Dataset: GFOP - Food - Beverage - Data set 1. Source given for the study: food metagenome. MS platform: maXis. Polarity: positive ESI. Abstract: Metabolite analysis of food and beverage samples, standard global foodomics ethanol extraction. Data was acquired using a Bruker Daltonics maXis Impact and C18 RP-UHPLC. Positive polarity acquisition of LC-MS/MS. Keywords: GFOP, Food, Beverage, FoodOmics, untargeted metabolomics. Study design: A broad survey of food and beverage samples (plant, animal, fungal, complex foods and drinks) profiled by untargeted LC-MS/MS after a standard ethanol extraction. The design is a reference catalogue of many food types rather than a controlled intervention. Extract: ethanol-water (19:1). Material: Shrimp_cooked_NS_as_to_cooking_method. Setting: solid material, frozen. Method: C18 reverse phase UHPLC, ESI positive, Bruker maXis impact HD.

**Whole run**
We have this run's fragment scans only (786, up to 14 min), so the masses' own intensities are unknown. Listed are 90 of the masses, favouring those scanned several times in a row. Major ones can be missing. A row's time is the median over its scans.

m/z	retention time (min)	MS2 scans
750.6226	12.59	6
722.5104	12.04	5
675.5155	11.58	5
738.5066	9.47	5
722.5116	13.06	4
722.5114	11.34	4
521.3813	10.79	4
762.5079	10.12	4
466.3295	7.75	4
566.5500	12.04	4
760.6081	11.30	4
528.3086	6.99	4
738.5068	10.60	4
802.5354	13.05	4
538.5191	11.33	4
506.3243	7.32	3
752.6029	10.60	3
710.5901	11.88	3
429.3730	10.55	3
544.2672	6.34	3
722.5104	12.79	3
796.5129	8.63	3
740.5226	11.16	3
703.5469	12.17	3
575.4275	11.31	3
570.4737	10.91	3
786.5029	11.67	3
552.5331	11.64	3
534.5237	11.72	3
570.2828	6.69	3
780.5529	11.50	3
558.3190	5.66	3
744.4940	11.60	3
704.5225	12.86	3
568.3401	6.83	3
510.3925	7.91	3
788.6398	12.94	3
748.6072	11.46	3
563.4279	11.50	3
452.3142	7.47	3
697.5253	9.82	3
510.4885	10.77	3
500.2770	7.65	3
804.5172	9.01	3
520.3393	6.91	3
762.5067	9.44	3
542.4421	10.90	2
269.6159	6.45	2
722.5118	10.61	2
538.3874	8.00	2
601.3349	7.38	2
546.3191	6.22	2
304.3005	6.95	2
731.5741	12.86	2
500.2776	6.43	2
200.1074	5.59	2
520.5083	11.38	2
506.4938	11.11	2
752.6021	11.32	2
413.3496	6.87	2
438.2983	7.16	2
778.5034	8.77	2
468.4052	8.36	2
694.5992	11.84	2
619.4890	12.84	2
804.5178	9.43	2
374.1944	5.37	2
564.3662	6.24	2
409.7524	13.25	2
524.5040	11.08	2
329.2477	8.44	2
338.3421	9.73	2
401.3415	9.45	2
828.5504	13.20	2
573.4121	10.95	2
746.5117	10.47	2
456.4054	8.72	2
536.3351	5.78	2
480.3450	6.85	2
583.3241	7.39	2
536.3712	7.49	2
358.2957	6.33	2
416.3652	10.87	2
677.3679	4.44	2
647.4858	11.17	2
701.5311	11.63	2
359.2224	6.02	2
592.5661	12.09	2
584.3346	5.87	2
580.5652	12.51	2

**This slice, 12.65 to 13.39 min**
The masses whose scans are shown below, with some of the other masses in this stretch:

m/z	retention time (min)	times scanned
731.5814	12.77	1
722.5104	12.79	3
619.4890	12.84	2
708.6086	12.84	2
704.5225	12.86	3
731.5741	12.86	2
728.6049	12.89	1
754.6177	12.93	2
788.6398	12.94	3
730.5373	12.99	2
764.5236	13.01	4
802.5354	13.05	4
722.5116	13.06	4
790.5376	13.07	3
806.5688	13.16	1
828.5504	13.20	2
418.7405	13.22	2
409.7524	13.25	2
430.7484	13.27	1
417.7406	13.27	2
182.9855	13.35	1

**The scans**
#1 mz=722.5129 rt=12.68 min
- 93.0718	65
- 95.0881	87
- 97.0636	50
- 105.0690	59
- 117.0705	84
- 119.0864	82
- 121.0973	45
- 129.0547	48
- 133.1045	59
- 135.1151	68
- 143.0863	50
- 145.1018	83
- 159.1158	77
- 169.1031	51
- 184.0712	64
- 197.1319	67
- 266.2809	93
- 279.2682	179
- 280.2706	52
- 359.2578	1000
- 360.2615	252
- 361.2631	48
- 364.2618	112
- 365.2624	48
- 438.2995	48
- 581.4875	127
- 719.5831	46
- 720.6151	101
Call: By mass alone: 145.1018 C11H13+, 143.0863 C11H11+, 119.0864 C9H11+, 117.0705 C9H9+. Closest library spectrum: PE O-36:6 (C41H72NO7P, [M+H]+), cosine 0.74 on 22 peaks; too weak to name it.

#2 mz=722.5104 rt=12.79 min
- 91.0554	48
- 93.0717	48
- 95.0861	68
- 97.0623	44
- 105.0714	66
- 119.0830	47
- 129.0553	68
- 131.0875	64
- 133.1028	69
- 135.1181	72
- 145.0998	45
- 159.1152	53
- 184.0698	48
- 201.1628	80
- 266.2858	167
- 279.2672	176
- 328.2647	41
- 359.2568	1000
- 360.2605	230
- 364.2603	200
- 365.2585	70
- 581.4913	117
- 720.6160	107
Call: Precursor loses C2H8NO4P to 581.4913. By mass alone: 129.0553 C6H9O3+, 95.0861 C7H11+.

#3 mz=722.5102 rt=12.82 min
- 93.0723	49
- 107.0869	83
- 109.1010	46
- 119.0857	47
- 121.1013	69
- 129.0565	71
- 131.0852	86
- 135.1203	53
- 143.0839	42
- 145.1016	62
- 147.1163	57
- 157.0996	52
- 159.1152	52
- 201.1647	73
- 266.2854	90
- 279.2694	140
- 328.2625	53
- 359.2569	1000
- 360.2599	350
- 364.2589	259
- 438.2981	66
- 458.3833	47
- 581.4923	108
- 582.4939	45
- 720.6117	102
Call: Precursor loses C2H8NO4P to 581.4923. By mass alone: 145.1016 C11H13+, 121.1013 C9H13+.

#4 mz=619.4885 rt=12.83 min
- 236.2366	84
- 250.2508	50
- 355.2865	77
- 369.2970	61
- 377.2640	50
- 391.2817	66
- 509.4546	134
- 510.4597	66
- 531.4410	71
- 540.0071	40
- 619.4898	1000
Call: Ion C36H68NaO6+, likely [M+Na]+ of C36H68O6; structure open.

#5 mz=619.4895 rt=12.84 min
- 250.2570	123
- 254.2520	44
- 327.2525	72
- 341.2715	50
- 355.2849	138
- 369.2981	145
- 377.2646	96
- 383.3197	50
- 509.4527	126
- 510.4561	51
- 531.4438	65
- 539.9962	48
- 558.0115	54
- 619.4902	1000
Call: Tentative composition C36H68NaO6+. A better scan would help confirm this.

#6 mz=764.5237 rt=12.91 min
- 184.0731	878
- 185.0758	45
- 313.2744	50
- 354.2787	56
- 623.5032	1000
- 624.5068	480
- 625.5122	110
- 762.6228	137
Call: Ion formula C43H75NO8P+; adduct and structure open.

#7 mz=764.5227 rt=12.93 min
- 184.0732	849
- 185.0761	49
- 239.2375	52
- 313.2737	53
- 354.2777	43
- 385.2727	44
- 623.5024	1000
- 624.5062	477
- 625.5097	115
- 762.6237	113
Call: Ion formula C43H75NO8P+; adduct and structure open.
Peak assignments: 385.2727 C18H42O6P+ | 354.2777 C17H41NO4P+ | 313.2737 C19H37O3+ | 239.2375 C16H31O+

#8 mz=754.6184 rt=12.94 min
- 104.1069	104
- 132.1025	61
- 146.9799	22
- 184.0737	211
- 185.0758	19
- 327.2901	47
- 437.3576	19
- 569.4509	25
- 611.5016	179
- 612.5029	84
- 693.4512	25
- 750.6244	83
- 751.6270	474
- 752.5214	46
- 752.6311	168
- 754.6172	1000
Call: By mass alone: 132.1025 C6H14NO2+, 104.1069 C5H14NO+.

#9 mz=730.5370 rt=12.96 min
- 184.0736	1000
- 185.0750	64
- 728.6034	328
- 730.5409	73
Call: PC 32:2, C40H76NO8P, [M+H]+; phosphatidylcholine by its class-specific fragments.

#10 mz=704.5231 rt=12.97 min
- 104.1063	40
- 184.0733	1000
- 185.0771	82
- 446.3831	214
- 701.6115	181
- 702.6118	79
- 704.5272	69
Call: phosphatidylcholine; PC 30:1; C38H74NO8P; [M+H]+.
Peak assignments: 704.5272 precursor | 104.1063 C5H14NO+

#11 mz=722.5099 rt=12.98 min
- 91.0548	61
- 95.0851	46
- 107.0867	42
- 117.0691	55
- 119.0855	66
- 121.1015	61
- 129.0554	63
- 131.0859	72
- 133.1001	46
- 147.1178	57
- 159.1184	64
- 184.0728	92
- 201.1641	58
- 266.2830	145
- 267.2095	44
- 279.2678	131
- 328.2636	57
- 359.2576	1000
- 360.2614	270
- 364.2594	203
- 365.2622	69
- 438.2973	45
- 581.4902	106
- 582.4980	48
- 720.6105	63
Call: Ion formula C41H73NO7P+; adduct and structure open.

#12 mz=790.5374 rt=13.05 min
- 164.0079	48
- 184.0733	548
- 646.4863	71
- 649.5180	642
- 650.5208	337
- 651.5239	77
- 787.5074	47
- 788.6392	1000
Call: Ion formula C45H77NO8P+; adduct and structure open.

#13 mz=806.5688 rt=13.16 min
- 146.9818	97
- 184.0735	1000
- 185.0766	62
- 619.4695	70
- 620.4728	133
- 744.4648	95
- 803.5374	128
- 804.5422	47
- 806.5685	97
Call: Ion C46H81NO8P+, likely [M+H]+ of C46H80NO8P; structure open. Likely class: Glycerophospholipids. A better scan would help confirm this.
Peak assignments: 806.5685 precursor | 619.4695 C34H68O7P+

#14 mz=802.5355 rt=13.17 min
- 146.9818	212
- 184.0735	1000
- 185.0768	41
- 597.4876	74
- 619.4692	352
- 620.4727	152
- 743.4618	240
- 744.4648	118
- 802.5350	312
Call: Ion formula C44H78NNaO8P+; adduct and structure open. Likely class: Glycerophospholipids.
Peak assignments: 802.5350 precursor | 743.4618 C41H69NaO8P+ | 146.9818 C2H5NaO4P+

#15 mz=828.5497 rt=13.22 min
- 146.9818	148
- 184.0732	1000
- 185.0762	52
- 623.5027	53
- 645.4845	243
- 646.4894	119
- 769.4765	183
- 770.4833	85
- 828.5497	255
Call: Appears at about the same time as scan 13, and together they fit one molecule, C46H80NO8P, as [M+H]+ there and [M+Na]+ here. The ion is then C46H80NNaO8P+.
Peak assignments: 828.5497 precursor | 645.4845 C34H71NaO7P+ | 146.9818 C2H5NaO4P+

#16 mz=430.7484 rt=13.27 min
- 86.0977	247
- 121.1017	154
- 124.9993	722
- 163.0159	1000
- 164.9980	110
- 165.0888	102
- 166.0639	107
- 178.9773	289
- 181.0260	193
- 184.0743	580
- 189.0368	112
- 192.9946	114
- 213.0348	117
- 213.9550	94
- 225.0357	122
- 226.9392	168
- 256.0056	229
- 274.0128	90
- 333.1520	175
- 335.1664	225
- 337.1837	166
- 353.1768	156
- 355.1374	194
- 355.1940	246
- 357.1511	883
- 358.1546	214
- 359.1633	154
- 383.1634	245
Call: By mass alone: 121.1017 C9H13+.

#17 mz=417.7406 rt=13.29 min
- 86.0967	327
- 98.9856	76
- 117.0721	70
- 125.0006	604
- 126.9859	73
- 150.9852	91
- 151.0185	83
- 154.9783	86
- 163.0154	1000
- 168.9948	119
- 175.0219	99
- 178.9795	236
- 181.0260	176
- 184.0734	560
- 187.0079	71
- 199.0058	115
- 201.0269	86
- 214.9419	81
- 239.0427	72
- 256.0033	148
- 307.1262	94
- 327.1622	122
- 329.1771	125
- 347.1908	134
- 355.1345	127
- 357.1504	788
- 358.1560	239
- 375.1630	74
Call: By mass alone: 86.0967 C5H12N+.

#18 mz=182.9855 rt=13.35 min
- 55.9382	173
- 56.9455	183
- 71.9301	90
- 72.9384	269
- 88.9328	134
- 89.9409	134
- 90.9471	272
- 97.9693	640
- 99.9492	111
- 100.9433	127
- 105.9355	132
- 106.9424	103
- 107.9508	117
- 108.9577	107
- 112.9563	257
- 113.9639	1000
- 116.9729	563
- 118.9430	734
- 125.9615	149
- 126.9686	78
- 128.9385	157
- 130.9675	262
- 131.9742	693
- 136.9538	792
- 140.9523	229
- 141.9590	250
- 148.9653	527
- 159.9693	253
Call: Reads as inorganic or metal-containing ion.

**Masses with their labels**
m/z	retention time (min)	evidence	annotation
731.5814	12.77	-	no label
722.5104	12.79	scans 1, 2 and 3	no label
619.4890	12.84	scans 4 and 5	probably C36H68O6 [M+Na]+
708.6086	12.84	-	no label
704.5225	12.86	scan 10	PC 30:1, C38H74NO8P [M+H]+
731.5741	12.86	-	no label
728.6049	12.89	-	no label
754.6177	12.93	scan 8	no label
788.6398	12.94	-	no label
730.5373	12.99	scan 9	PC 32:2, C40H76NO8P [M+H]+
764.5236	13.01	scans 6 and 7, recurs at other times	probably C43H75NO8P+ (perhaps background, or a peak's tail)
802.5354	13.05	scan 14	C44H78NNaO8P+
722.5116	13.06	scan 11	probably C41H73NO7P+
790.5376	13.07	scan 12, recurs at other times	probably C45H77NO8P+ (perhaps background, or a peak's tail)
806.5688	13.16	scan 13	probably C46H80NO8P [M+H]+
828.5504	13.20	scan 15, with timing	probably [M+Na]+ of the molecule that gives 806.5688 (C46H80NO8P)
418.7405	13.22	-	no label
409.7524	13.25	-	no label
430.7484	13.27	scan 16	no label
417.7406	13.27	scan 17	no label
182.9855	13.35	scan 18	probably an inorganic or metal-containing ion

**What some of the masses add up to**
- At 13.16 min, 2 masses probably come from one molecule, C46H80NO8P: 806.5688 [M+H]+ and 828.5504 [M+Na]+.